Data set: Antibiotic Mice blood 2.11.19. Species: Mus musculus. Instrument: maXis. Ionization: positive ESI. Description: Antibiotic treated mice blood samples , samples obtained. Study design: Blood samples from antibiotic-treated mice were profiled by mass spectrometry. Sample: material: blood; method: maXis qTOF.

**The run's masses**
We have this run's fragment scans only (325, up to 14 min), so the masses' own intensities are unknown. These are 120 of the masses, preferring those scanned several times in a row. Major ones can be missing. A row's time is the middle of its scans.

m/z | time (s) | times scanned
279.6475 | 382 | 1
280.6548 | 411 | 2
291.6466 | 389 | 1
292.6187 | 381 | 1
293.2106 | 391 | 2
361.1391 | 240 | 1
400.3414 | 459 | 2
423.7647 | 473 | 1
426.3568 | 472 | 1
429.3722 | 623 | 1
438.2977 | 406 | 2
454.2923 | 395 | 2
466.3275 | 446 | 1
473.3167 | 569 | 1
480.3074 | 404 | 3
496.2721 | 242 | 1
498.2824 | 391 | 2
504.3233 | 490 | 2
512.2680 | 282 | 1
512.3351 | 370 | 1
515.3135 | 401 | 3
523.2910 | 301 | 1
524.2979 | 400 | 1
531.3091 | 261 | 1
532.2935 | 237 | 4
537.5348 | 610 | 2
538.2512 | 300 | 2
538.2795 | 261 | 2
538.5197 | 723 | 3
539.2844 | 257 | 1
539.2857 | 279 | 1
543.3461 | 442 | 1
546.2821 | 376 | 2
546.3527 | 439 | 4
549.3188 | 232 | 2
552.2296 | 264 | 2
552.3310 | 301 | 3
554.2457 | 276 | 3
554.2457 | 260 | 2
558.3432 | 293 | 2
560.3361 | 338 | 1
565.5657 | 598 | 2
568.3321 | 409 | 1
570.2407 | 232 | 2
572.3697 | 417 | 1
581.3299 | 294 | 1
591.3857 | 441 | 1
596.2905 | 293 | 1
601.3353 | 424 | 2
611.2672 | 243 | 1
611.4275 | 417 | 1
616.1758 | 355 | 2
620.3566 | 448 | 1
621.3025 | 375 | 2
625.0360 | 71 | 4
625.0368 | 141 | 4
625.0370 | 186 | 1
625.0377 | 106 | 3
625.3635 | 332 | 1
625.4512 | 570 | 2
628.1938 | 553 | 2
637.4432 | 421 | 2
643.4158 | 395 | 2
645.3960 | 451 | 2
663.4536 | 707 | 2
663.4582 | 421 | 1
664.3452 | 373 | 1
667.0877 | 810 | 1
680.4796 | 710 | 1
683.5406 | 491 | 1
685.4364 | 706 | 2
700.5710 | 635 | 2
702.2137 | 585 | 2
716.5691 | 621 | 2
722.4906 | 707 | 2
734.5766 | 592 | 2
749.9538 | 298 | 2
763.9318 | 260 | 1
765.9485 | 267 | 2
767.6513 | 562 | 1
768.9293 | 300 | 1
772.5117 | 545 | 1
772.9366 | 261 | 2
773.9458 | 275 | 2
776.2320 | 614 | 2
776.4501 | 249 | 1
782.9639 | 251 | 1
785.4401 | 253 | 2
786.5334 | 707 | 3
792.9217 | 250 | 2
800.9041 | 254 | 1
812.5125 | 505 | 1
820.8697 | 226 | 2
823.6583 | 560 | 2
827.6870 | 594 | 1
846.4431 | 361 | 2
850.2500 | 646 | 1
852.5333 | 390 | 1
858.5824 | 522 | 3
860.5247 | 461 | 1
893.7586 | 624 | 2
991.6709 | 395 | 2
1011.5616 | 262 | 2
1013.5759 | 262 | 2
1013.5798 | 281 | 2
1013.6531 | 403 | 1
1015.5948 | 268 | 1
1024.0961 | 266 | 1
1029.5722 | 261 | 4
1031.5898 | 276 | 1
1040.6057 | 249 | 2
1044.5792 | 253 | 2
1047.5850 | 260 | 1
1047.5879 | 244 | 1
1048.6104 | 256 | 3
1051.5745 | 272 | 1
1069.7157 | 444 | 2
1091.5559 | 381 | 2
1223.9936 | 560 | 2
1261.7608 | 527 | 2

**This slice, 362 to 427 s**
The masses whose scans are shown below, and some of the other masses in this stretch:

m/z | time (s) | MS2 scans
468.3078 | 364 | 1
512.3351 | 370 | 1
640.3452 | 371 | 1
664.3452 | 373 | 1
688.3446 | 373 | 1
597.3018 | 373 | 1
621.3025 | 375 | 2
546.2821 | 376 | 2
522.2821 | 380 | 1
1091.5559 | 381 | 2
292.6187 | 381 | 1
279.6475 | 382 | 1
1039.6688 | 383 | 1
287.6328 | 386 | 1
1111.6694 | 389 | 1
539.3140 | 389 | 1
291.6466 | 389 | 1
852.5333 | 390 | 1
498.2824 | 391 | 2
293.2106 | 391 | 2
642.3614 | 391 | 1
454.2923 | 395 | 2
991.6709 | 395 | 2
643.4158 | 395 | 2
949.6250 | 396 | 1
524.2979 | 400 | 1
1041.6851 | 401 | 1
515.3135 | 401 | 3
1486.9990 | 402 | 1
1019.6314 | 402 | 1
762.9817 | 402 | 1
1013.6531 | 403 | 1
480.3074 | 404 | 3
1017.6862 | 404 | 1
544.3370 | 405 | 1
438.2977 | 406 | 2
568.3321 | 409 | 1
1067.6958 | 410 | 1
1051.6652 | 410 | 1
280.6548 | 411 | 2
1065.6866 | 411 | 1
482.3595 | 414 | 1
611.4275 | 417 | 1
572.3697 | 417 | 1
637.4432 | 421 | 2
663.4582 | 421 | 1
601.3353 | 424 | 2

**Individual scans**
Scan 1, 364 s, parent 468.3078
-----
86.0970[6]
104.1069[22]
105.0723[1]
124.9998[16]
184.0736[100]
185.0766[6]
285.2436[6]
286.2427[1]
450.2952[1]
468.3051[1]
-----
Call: LPC 14:0, C22H46NO7P, [M+H]+; lysophosphatidylcholine by its class-specific fragments.
Peaks:
  86.0970: C5H12N+
  104.1069: C5H14NO+
  124.9998: C2H6O4P+
  184.0736: C5H15NO4P+
  468.3051: precursor

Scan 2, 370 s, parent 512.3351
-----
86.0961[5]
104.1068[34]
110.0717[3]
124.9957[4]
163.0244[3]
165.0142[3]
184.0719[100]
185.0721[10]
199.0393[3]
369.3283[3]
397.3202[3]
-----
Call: A weak lead: LPC 16:0;O, C24H50NO8P, [M+H]+.
Peaks:
  86.0961: C5H12N+
  104.1068: C5H14NO+
  184.0719: C5H15NO4P+

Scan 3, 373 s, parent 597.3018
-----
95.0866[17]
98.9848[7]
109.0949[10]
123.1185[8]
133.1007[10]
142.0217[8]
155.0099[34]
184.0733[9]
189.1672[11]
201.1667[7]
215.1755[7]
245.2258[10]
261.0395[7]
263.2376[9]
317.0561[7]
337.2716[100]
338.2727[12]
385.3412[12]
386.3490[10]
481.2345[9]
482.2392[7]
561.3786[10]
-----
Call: A weak lead: LPI 18:2, C27H49O12P, [M+H]+.
Peaks:
  98.9848: H4O4P+
  133.1007: C10H13+
  155.0099: C3H8O5P+
  245.2258: C18H29+
  261.0395: C13H9O6+
  263.2376: C18H31O+
  317.0561: C16H14O5P+
  337.2716: C21H37O3+
  481.2345: C25H38O7P+

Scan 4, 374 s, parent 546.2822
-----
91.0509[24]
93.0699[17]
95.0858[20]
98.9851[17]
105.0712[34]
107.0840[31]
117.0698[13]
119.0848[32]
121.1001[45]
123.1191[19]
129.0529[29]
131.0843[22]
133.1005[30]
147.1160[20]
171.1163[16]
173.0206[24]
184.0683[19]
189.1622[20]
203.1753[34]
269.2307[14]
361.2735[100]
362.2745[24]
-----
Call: Composition C26H45NO9P+; not identified further. Class: Glycerophospholipids. A better scan would help confirm this.
Peaks:
  93.0699: C7H9+
  95.0858: C7H11+
  117.0698: C9H9+
  119.0848: C9H11+
  121.1001: C9H13+
  131.0843: C10H11+
  133.1005: C10H13+
  147.1160: C11H15+
  171.1163: C13H15+
  173.0206: C3H10O6P+
  361.2735: C23H37O3+

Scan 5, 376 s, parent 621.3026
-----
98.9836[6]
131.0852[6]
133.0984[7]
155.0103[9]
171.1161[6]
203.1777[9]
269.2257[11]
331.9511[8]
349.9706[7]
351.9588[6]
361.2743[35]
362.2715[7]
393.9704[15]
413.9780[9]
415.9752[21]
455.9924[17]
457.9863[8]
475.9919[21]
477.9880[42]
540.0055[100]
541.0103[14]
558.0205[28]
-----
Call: Composition C29H50O12P+; not identified further. Much of the strong signal is not assigned to this ion.

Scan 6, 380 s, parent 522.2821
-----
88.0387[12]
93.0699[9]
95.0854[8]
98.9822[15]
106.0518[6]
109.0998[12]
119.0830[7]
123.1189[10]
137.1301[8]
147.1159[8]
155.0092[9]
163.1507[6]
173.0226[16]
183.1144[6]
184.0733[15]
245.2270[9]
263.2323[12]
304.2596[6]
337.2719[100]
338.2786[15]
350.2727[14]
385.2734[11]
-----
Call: A weak lead: LPS 18:2, C24H44NO9P, [M+H]+.
Peaks:
  88.0387: C3H6NO2+
  93.0699: C7H9+
  95.0854: C7H11+
  147.1159: C11H15+
  155.0092: C3H8O5P+
  183.1144: C7H20O3P+
  184.0733: C5H15NO4P+
  245.2270: C18H29+
  337.2719: C21H37O3+

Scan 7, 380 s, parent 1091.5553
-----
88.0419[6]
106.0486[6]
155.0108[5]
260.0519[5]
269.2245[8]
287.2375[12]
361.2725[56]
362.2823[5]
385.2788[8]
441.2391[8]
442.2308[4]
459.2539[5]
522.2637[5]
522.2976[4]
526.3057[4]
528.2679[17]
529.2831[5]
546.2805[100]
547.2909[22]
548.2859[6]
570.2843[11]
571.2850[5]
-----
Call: Composition C52H89N2O18P2+; not identified further. Another ion of the same compound would help confirm this. Much of the strong signal is not assigned to this ion.

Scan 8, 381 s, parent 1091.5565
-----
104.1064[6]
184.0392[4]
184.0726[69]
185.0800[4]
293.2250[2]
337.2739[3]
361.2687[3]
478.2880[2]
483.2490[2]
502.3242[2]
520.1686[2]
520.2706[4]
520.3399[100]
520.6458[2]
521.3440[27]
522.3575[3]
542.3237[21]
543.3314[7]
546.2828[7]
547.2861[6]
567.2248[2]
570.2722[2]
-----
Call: Best ion formula, uncertain: C52H89N2O18P2+. Another ion of the same compound would help confirm this. Much of the strong signal is not assigned to this ion.

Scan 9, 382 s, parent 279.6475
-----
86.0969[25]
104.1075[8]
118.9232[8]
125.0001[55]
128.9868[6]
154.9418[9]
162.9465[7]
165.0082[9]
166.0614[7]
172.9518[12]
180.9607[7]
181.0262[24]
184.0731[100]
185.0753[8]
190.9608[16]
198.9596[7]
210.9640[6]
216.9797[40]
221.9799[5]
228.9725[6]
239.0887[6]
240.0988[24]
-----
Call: No annotation.

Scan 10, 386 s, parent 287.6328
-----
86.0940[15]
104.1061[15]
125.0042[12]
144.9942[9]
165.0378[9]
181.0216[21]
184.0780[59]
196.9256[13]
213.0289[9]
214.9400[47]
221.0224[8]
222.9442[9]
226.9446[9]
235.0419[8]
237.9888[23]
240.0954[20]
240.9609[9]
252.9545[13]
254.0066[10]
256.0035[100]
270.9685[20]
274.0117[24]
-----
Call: No annotation.

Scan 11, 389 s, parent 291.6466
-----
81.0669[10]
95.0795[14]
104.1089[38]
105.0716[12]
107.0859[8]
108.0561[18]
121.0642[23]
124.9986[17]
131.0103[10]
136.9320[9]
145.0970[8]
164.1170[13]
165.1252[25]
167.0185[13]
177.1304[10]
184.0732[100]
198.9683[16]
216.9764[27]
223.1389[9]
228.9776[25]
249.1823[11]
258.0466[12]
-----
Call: No confident match or formula.

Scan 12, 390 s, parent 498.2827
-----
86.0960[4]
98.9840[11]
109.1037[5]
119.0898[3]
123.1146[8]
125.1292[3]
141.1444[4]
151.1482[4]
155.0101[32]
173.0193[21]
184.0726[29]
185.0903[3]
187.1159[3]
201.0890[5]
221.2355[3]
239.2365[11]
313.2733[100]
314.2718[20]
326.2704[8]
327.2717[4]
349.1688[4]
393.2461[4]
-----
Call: Likely the lipid LPS 16:0 (C22H44NO9P, [M+H]+).
Peaks:
  86.0960: C5H12N+
  98.9840: H4O4P+
  155.0101: C3H8O5P+
  184.0726: C5H15NO4P+
  201.0890: C6H18O5P+
  239.2365: C16H31O+
  313.2733: C19H37O3+

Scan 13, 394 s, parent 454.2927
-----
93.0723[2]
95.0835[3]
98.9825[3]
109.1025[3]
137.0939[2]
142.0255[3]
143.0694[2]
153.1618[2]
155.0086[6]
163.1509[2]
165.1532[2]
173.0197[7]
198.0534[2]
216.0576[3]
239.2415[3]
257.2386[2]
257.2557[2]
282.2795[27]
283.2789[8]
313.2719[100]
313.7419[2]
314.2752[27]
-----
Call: lysophosphatidylethanolamine; LPE 16:0; C21H44NO7P; [M+H]+. The spectrum gives chain length, not branching or attachment site.
Peaks:
  173.0197: C3H10O6P+
  282.2795: C18H36NO+
  313.2719: C19H37O3+

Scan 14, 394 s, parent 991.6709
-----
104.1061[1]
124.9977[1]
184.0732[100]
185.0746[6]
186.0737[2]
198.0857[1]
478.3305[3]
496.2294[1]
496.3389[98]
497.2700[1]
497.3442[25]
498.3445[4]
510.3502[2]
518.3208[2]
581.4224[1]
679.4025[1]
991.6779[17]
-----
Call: Composition C48H101N2O14P2+; not identified further. Class: Glycerophospholipids.
Peaks:
  184.0732: C5H15NO4P+
  991.6779: precursor

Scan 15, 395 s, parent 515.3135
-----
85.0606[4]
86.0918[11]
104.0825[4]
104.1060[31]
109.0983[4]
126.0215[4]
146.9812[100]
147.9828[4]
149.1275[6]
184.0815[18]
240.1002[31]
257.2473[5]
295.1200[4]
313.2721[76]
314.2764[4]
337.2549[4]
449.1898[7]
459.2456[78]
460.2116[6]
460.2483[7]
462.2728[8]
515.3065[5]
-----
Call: Fragments with one fitting formula: 149.1275 C6H17N2O2+, 104.1060 C5H14NO+. Possible markers: 104.1060 (choline).

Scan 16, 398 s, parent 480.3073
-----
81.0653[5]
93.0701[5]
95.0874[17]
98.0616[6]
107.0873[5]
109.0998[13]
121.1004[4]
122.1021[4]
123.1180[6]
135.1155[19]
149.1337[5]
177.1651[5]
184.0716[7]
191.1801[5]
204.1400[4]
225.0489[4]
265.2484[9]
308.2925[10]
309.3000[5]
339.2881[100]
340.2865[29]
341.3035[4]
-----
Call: Composition C23H47NO7P+; not identified further. A better scan would help confirm this.
Peaks:
  93.0701: C7H9+
  121.1004: C9H13+
  135.1155: C10H15+
  308.2925: C20H38NO+
  339.2881: C21H39O3+
  341.3035: C21H41O3+

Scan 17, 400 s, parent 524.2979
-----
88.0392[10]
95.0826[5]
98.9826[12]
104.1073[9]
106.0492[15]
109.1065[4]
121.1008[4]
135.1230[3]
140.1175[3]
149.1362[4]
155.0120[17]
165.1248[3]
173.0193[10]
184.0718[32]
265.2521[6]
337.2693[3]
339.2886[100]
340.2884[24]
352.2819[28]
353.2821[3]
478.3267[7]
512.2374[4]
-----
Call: A weak lead: LPS 18:1, C24H46NO9P, [M+H]+.
Peaks:
  88.0392: C3H6NO2+
  104.1073: C5H14NO+
  106.0492: C3H8NO3+
  121.1008: C9H13+
  265.2521: C18H33O+
  339.2886: C21H39O3+
  352.2819: C21H38NO3+

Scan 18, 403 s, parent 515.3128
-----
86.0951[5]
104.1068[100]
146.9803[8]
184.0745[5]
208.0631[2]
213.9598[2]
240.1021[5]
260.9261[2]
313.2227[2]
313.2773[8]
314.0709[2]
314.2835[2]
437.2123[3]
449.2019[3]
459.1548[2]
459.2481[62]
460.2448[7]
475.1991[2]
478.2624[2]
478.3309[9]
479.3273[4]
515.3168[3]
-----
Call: Losses from the precursor: C4H8 to 459.2481. Fragments with one fitting formula: 104.1068 C5H14NO+. Possible markers: 104.1068 (choline).

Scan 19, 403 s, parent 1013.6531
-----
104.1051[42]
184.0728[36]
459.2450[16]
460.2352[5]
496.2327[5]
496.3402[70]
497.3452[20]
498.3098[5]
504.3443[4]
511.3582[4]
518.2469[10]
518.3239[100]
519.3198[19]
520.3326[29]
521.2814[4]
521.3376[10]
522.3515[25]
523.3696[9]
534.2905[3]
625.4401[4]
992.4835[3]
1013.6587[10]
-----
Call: Composition C48H100N2NaO14P2+; not identified further. Class: Glycerophospholipids.

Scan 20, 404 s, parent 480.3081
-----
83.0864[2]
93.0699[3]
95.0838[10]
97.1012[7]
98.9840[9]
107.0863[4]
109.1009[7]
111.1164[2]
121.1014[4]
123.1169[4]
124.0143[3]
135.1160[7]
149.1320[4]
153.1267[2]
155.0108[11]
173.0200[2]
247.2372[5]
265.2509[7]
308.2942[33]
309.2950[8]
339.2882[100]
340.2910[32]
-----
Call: [M+H]+ of LPE 18:1, C23H46NO7P (rule-based lipid annotation).
Peaks:
  97.1012: C7H13+
  98.9840: H4O4P+
  109.1009: C8H13+
  135.1160: C10H15+
  149.1320: C11H17+
  155.0108: C3H8O5P+
  265.2509: C18H33O+
  308.2942: C20H38NO+
  339.2882: C21H39O3+

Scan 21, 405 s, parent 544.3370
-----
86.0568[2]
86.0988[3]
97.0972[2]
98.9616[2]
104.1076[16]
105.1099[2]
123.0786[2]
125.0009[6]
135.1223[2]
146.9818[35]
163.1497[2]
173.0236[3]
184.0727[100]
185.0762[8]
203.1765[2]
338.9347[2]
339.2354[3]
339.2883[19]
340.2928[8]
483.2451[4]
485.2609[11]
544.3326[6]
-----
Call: Composition C26H52NNaO7P+; not identified further. Class: Glycerophospholipids.
Peaks:
  104.1076: C5H14NO+
  146.9818: C2H5NaO4P+
  339.2883: C21H39O3+
  485.2609: C23H43NaO7P+ loss of C3H9N
  544.3326: precursor

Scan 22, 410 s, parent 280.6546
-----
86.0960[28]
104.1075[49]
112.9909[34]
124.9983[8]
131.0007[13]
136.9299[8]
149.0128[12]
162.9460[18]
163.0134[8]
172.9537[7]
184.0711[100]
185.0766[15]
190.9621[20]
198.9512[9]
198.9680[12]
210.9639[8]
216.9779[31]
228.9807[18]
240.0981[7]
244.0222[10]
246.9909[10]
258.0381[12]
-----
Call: No annotation.

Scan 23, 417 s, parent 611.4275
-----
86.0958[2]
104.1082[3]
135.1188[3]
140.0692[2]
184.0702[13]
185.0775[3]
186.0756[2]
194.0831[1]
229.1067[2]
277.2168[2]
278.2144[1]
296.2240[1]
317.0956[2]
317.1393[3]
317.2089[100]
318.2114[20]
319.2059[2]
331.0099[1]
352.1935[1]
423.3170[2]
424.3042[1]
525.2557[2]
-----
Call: Best ion formula, uncertain: C36H60NaO6+.

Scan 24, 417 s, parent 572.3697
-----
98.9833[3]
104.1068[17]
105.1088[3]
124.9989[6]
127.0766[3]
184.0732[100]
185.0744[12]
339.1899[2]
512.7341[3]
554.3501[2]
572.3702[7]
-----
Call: lysophosphatidylcholine; LPC 22:4; C30H54NO7P; [M+H]+. Double-bond position and branching are not determined.
Peaks:
  104.1068: C5H14NO+
  124.9989: C2H6O4P+
  184.0732: C5H15NO4P+
  572.3702: precursor

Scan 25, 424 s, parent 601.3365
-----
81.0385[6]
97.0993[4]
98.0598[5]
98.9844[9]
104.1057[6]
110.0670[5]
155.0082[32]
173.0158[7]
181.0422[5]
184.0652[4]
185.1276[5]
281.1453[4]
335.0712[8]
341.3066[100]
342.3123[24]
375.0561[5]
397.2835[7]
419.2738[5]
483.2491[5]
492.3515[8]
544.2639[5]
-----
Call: Best ion formula, uncertain: C27H54O12P+. A better scan would help confirm this.

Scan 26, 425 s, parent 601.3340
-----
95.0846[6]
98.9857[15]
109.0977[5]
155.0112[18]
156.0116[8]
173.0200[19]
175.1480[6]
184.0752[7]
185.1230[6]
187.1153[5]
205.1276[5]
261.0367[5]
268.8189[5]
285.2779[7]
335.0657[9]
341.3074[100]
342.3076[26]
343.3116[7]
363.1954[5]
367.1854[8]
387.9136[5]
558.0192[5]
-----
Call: Composition C27H54O12P+; not identified further. A better scan would help confirm this.

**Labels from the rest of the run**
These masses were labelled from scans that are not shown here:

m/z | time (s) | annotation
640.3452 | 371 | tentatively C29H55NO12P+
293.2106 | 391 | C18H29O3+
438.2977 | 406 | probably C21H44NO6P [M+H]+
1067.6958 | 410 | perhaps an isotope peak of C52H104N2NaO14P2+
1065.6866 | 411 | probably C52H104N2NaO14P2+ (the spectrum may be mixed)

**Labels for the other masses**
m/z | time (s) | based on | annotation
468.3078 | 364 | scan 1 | LPC 14:0, C22H46NO7P [M+H]+
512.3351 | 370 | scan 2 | tentatively LPC 16:0;O, C24H50NO8P [M+H]+
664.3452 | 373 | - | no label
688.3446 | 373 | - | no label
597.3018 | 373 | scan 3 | tentatively LPI 18:2, C27H49O12P [M+H]+
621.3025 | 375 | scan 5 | probably C29H50O12P+ (the spectrum may be mixed)
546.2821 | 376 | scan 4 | probably C26H45NO9P+
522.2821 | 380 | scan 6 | tentatively LPS 18:2, C24H44NO9P [M+H]+
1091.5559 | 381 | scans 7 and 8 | probably C52H89N2O18P2+ (the spectrum may be mixed)
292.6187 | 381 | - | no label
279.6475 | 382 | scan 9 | no label
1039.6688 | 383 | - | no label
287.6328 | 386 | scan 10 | no label
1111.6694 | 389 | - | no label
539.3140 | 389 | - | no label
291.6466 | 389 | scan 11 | no label
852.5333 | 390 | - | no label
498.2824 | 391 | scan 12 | likely LPS 16:0, C22H44NO9P [M+H]+
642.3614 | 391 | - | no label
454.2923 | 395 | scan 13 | LPE 16:0, C21H44NO7P [M+H]+
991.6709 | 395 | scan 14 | C48H101N2O14P2+
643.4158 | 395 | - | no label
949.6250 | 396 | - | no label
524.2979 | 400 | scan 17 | tentatively LPS 18:1, C24H46NO9P [M+H]+
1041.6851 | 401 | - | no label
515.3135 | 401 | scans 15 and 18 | no label
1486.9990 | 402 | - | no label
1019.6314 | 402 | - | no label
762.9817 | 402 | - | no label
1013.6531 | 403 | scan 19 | C48H100N2NaO14P2+
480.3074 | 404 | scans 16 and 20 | LPE 18:1, C23H46NO7P [M+H]+
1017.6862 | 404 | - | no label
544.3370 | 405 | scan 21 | C26H52NNaO7P+
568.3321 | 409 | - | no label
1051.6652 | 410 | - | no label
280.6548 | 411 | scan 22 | no label
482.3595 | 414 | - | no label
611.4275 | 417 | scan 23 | tentatively C36H60NaO6+
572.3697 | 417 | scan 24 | LPC 22:4, C30H54NO7P [M+H]+
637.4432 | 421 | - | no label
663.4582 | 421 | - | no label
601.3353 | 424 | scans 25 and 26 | tentatively C27H54O12P+